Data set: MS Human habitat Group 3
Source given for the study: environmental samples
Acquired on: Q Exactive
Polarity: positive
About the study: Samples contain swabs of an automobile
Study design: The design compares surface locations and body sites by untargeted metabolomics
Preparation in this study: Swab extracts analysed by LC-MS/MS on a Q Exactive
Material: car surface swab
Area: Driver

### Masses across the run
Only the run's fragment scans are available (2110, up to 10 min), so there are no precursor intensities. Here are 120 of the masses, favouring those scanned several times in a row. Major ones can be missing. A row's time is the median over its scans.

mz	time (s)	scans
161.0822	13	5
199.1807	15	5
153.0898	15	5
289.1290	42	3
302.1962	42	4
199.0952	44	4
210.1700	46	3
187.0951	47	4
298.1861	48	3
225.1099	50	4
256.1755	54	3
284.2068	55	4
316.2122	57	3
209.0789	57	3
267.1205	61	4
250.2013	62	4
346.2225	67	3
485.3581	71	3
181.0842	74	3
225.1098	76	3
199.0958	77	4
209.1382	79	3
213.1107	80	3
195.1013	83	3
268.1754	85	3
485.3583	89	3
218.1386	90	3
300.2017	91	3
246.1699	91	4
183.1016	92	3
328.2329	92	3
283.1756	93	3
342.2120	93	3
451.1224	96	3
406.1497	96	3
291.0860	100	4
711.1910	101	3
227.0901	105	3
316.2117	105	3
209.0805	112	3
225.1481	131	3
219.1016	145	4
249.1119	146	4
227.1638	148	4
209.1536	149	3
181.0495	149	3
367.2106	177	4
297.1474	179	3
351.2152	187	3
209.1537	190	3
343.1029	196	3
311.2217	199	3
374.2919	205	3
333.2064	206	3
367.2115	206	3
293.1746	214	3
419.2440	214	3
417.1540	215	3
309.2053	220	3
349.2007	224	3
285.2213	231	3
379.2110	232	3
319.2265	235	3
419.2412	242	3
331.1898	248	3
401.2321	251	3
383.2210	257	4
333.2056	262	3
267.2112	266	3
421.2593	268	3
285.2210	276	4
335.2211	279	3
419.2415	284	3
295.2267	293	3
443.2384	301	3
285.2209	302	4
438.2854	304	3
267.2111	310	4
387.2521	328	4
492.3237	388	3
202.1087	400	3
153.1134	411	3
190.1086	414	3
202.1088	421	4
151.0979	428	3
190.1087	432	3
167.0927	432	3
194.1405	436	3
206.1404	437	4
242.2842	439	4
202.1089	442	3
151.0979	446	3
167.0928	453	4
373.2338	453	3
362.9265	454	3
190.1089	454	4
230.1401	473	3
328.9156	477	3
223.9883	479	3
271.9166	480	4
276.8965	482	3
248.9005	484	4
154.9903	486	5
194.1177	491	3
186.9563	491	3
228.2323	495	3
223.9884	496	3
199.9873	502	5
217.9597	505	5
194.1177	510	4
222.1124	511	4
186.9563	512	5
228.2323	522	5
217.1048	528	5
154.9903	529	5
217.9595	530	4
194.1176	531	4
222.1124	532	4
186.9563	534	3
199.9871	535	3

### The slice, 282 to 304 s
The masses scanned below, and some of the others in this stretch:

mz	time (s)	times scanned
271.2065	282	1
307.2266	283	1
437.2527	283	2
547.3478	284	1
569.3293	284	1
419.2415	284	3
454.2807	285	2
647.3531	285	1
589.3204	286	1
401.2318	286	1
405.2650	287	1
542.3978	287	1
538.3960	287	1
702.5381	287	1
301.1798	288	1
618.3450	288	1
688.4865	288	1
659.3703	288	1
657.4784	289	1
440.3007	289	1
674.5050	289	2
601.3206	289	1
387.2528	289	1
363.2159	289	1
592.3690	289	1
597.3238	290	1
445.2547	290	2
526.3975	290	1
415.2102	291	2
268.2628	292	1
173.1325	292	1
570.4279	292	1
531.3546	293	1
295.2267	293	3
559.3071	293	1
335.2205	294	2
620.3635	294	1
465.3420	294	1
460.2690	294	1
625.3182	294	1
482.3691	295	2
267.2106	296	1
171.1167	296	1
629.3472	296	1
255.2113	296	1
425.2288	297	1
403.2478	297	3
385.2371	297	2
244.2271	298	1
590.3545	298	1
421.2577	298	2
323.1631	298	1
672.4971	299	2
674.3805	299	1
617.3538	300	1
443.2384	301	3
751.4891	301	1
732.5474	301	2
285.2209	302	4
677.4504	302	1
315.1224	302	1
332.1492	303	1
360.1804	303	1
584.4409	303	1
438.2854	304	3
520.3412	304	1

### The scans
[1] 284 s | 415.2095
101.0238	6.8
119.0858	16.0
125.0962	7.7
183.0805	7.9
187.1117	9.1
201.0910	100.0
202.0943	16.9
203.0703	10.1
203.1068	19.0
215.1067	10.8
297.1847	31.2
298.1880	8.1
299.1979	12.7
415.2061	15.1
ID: Fragments with one fitting formula: 125.0962 C8H13O+, 119.0858 C9H11+, 101.0238 C4H5O3+. Formula: undetermined. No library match.

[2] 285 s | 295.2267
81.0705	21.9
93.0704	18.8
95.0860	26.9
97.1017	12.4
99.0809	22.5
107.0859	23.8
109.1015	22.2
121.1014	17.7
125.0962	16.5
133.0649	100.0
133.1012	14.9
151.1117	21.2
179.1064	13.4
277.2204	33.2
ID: Ion C18H31O3+, likely [M+H]+ of C18H30O3; structure open. Estimated probability 0.91.

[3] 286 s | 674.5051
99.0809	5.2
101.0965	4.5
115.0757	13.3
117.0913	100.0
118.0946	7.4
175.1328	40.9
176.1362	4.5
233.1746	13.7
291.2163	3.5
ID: Likely PPG (11), CC(O)COC(C)COC(C)COC(C)COC(C)COC(C)COC(C)COC(C)COC(C)COC(C)COC(C)CO (C33H68O12, [M+NH4]+). Estimated probability 0.71.
Structure candidates for C33H68O12 [M+NH4]+, most likely first:
  PPG (11), CC(O)COC(C)COC(C)COC(C)COC(C)COC(C)COC(C)COC(C)COC(C)COC(C)COC(C)CO, p=71%
  something else, p=29%

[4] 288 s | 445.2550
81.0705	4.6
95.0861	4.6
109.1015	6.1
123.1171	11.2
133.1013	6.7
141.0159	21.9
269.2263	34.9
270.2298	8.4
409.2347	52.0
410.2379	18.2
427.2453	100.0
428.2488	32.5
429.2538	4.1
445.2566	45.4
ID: Neutral losses: H2O to 427.2453, 2 H2O to 409.2347. Best ion formula, uncertain: C24H38NaO6+. Estimated probability 0.61.

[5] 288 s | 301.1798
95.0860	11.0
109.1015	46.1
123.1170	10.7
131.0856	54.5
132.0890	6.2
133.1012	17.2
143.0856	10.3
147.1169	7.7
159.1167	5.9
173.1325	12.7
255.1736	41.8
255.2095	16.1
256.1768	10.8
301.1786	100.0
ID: Ion formula C19H25O3+; adduct and structure open. Estimated probability 1.00. Class: Prenol lipids.

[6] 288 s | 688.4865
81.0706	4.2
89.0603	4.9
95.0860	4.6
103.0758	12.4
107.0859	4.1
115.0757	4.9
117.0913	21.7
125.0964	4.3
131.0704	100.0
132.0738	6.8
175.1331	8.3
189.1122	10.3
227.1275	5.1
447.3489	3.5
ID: Ion C33H70NO13+, likely [M+NH4]+ of C33H66O13; structure open. Estimated probability 0.93.
Structure candidates for C33H66O13 [M+NH4]+, most likely first:
  CC(O)COC(C)COC(C)COC(C)COC(C)COC(C)COC(C)COC(C)COC(C)COC(C)COC(C)C(=O)O (in silico), p=12%
  CC(O)COC(C)COC(C)COC(C)COC(C)COC(C)COC(C)COC(C)COC(C)COC(C)COCCC(=O)O, p=6%
  something else, p=82%

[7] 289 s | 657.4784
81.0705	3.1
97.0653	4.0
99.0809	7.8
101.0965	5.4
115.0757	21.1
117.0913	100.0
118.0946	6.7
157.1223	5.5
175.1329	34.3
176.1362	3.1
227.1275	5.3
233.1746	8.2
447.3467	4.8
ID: Appears at about the same time as scan 3, and the two masses fit one molecule, C33H68O12, as [M+NH4]+ there and [M+H]+ here. Likely PPG (11), CC(O)COC(C)COC(C)COC(C)COC(C)COC(C)COC(C)COC(C)COC(C)COC(C)COC(C)CO (C33H68O12, [M+H]+). Estimated probability 0.81. Class: Organooxygen compounds. This scan alone may not settle the call.
Structure candidates for C33H68O12 [M+H]+, most likely first:
  PPG (11), CC(O)COC(C)COC(C)COC(C)COC(C)COC(C)COC(C)COC(C)COC(C)COC(C)COC(C)CO, p=81%
  something else, p=19%

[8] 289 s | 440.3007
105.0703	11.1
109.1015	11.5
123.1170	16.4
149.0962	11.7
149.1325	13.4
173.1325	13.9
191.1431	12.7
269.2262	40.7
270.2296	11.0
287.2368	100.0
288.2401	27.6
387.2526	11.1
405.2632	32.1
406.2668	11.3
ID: Ion C24H42NO6+, likely [M+NH4]+ of C24H38O6; structure open. Estimated probability 0.99.

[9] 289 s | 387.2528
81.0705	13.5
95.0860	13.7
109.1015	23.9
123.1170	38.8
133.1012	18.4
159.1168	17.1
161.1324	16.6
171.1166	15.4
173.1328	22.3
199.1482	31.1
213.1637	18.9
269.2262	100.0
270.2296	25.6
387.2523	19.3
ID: Comes out with scan 8, and the two masses fit one molecule, C24H38O6, as [M+NH4]+ there and [M+H-2H2O]+ here. That would make the ion C24H35O4+.

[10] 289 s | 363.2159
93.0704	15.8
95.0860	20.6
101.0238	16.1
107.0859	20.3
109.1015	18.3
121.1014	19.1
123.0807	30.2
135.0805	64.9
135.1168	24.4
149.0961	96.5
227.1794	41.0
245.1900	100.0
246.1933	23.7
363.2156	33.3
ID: Ion C21H31O5+, likely [M+H]+ of C21H30O5; structure open. Estimated probability 0.98.
Structure candidates for C21H30O5 [M+H]+, most likely first:
  CC1(COC(=O)CCC(=O)O)CCCC2(C)C3CCC(=O)C=C3CCC12, p=12%
  C=CC1CCC23CCC(=O)C2C(C(C)CC3)C(OC(=O)COC(C)=O)C1, p=6%
  something else, p=82%

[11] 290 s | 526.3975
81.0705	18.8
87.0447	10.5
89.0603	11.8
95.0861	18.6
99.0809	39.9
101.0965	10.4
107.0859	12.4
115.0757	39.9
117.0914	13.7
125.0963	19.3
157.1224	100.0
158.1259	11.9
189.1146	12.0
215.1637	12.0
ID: Fragments with one fitting formula: 157.1224 C9H17O2+, 125.0963 C8H13O+, 115.0757 C6H11O2+, 99.0809 C6H11O+, 81.0705 C6H9+. Formula: undetermined. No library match.

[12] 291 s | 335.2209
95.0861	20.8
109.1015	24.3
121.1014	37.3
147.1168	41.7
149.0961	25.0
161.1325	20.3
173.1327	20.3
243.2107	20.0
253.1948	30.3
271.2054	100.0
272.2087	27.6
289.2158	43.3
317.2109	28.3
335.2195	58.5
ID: [M+H]+ of C20H30O4; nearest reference C=CC1(C)CC(O)C2(CCC3C(C)(C(=O)O)CCCC3(C)C2=O)C1, or a close isomer. (Organooxygen compounds)

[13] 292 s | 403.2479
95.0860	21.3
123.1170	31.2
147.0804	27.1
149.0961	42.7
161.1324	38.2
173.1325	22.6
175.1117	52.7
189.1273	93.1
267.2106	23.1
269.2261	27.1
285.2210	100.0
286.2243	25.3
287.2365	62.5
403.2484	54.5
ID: Ion C24H35O5+, likely [M+H]+ of C24H34O5; structure open. Estimated probability 0.83. Class: Prenol lipids.

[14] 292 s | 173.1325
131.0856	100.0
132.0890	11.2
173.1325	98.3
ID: Best ion formula, uncertain: C13H17+. Estimated probability 0.85.

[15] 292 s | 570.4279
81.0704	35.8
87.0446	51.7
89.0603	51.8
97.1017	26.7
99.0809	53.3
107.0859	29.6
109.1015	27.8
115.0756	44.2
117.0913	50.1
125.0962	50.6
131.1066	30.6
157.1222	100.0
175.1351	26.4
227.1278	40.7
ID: Fragments with one fitting formula: 157.1222 C9H17O2+, 125.0962 C8H13O+, 99.0809 C6H11O+, 89.0603 C4H9O2+, 87.0446 C4H7O2+. Formula: undetermined. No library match.

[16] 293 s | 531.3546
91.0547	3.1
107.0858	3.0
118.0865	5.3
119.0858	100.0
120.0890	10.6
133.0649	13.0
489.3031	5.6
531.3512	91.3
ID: Fragments with one fitting formula: 119.0858 C9H11+, 118.0865 C5H12NO2+. Formula: undetermined. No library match.

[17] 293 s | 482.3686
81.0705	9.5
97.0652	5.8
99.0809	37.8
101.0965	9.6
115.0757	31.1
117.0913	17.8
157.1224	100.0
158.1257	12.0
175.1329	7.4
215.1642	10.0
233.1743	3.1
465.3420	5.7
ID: Ion C24H52NO8+, likely [M+NH4]+ of C24H48O8; structure open. Estimated probability 0.99.
Structure candidates for C24H48O8 [M+NH4]+, most likely first:
  C=CCOCC(C)OCC(C)OCC(C)OCC(C)OCC(C)OCC(C)OCC(C)O (in silico), p=16%
  1,5,9,13,17,21,25,29-octaoxacyclodotriacontane, C1COCCCOCCCOCCCOCCCOCCCOCCCOCCCOC1, p=5%
  CCC(C)(C)C(=O)OCCCOCCCOCCCOCCCOCCCOCCCO, p=5%
  something else, p=74%

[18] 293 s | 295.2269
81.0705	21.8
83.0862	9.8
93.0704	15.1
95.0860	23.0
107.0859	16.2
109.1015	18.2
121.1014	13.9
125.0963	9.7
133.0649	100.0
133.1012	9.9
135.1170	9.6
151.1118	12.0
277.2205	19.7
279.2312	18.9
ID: Ion formula C18H31O3+; adduct and structure open. Estimated probability 1.00.

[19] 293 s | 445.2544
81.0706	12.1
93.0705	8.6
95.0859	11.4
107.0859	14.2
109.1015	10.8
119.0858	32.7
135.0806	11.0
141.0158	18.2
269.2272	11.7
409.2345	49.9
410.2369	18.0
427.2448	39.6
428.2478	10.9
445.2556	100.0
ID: Elutes with scan 8, and the two masses fit one molecule, C24H38O6, as [M+NH4]+ there and [M+Na]+ here. The ion is then C24H38NaO6+.

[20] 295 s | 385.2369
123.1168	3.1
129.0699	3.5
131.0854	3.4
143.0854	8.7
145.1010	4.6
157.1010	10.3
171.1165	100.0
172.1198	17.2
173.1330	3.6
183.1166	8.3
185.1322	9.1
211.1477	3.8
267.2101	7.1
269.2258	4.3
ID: Ion C24H33O4+, likely [M+H]+ of C24H32O4; structure open. Estimated probability 0.74. Class: Prenol lipids.
Structure candidates, most likely first:
  Abiesadine i, CC(C)(O)c1ccc2c(c1)CCC1C(C)(COC(=O)CCC(=O)O)CCCC21C as [M+H-H2O]+, p=9%
  C=C(C)c1ccc2c(c1)CCC1C(C)(COC(=O)CCC(=O)O)CCCC21C as [M+H]+ (in silico), p=3%
  something else, p=88%

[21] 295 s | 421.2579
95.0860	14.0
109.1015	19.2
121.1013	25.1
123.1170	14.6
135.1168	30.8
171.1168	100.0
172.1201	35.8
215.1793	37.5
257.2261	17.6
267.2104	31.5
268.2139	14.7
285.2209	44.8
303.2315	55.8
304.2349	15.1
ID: Ion C24H37O6+, likely [M+H]+ of C24H36O6; structure open. Estimated probability 0.79.

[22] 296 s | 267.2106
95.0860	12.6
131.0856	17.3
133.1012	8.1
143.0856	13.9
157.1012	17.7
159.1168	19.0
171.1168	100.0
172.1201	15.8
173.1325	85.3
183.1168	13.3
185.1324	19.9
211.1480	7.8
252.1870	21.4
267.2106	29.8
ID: Ion formula C20H27+; adduct and structure open. Estimated probability 1.00.

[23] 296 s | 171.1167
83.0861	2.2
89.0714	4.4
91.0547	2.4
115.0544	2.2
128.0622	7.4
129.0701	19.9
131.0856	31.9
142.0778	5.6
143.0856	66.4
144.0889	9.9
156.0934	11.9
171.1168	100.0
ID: Ion formula C13H15+; adduct and structure open. Estimated probability 0.99.

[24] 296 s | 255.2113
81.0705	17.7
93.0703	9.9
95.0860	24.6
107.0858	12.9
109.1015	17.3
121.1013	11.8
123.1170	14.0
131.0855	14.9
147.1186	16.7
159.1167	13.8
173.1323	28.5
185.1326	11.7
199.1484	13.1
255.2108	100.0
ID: Ion formula C19H27+; adduct and structure open. Estimated probability 1.00.

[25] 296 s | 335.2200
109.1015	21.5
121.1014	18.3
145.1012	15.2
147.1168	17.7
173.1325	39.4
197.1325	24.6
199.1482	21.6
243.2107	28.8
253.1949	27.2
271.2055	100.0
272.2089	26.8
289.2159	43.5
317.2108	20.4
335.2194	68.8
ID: C20H30O4, [M+H]+: C=CC1(C)CC(O)C2(CCC3C(C)(C(=O)O)CCCC3(C)C2=O)C1 or an isomer (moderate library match). Belongs to Organic oxygen compounds / Organooxygen compounds.

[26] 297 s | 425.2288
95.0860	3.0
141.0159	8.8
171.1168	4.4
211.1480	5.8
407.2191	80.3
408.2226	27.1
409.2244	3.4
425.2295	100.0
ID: Ion formula C24H34NaO5+; adduct and structure open. This ion alone may not settle the call. Estimated probability 0.93.

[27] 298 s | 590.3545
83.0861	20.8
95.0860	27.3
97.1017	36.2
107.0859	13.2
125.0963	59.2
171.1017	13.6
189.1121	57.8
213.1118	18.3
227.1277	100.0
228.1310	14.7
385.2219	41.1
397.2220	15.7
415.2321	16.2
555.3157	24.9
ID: Best ion formula, uncertain: C29H52NO11+.

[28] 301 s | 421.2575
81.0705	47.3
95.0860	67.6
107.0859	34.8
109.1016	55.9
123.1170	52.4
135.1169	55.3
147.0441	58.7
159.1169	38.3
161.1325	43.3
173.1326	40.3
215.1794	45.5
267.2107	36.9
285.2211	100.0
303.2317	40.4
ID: Ion formula C24H37O6+; adduct and structure open. Estimated probability 0.98.

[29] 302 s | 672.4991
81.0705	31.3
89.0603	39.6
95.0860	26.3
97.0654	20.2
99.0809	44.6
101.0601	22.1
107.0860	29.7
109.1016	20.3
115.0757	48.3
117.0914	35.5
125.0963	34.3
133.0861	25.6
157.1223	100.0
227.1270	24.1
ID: Fragments with one fitting formula: 157.1223 C9H17O2+, 117.0914 C6H13O2+, 115.0757 C6H11O2+, 99.0809 C6H11O+, 89.0603 C4H9O2+. Formula: undetermined. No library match.

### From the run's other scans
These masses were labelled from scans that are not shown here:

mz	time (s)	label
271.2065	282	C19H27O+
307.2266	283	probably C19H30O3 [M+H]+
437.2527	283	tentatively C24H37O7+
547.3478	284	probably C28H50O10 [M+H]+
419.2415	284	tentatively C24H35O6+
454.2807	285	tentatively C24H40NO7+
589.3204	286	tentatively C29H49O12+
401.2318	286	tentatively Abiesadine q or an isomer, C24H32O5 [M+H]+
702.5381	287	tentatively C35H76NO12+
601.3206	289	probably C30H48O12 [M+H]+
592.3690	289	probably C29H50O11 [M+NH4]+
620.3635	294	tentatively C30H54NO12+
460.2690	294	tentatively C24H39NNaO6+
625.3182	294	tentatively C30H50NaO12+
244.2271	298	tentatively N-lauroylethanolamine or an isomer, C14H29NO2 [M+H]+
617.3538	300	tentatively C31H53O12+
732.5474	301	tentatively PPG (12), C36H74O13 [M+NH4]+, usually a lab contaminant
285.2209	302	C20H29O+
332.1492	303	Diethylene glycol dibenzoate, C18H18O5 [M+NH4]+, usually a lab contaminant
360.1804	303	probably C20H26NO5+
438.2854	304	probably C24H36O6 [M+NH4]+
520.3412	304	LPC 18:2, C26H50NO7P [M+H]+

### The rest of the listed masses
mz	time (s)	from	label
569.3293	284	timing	probably [M+Na]+ of the molecule that gives 547.3478 (C28H50O10)
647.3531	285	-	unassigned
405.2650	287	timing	probably [M+H-H2O]+ of the molecule that gives 440.3007 (C24H38O6)
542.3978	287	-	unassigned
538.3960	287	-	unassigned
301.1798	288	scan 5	C19H25O3+
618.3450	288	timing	probably [M+NH4]+ of the molecule that gives 601.3206 (C30H48O12)
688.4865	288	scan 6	probably C33H66O13 [M+NH4]+
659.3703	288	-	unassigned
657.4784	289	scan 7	likely PPG (11), C33H68O12 [M+H]+, usually a lab contaminant
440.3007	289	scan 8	probably C24H38O6 [M+NH4]+
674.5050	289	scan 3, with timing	probably [M+NH4]+ of the molecule that gives 657.4784 (likely PPG (11)), usually a lab contaminant
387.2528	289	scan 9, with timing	probably [M+H-2H2O]+ of the molecule that gives 440.3007 (C24H38O6)
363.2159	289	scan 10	probably C21H30O5 [M+H]+
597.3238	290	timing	probably [M+Na]+ of the molecule that gives 592.3690 (C29H50O11)
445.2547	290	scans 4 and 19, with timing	probably [M+Na]+ of the molecule that gives 440.3007 (C24H38O6)
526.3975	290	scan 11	unassigned
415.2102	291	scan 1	unassigned
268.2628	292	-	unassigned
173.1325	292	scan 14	tentatively C13H17+
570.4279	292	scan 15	unassigned
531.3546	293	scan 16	unassigned
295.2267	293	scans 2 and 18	probably C18H30O3 [M+H]+
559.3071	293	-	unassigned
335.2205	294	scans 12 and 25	tentatively C=CC1(C)CC(O)C2(CCC3C(C)(C(=O)O)CCCC3(C)C2=O)C1 or an isomer, C20H30O4 [M+H]+
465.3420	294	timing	probably [M+H]+ of the molecule that gives 482.3691 (C24H48O8)
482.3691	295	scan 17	probably C24H48O8 [M+NH4]+
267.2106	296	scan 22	C20H27+
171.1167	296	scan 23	C13H15+
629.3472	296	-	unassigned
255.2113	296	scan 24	C19H27+
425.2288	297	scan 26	probably C24H34NaO5+
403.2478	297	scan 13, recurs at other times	probably C24H34O5 [M+H]+ (perhaps background, or a peak's tail)
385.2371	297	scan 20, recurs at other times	probably C24H32O4 [M+H]+ (perhaps background, or a peak's tail)
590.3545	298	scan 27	tentatively C29H52NO11+
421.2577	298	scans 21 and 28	probably C24H36O6 [M+H]+
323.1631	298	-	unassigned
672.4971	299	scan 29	unassigned
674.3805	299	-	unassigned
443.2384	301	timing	probably [M+Na]+ of the molecule that gives 421.2577 (C24H36O6)
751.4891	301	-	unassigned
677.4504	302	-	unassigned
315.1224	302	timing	probably [M+H]+ of the molecule that gives 332.1492 (Diethylene glycol dibenzoate), usually a lab contaminant
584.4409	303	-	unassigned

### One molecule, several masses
- At 284 s, 2 masses probably come from one molecule, C28H50O10: 547.3478 [M+H]+ and 569.3293 [M+Na]+.
- At 289 s, 2 masses probably come from one molecule, likely PPG (11) (C33H68O12), usually a lab contaminant: 657.4784 [M+H]+ and 674.5050 [M+NH4]+.
- At 289 s, 4 masses probably come from one molecule, C24H38O6: 440.3007 [M+NH4]+, 445.2547 [M+Na]+, 405.2650 [M+H-H2O]+ and 387.2528 [M+H-2H2O]+.
- At 289 s, 2 masses probably come from one molecule, C30H48O12: 601.3206 [M+H]+ and 618.3450 [M+NH4]+.
- At 289 s, 2 masses probably come from one molecule, C29H50O11: 592.3690 [M+NH4]+ and 597.3238 [M+Na]+.
- At 295 s, 2 masses probably come from one molecule, C24H48O8: 482.3691 [M+NH4]+ and 465.3420 [M+H]+.
- At 298 s, 2 masses probably come from one molecule, C24H36O6: 421.2577 [M+H]+ and 443.2384 [M+Na]+.
- At 303 s, 2 masses probably come from one molecule, Diethylene glycol dibenzoate (C18H18O5), usually a lab contaminant: 332.1492 [M+NH4]+ and 315.1224 [M+H]+.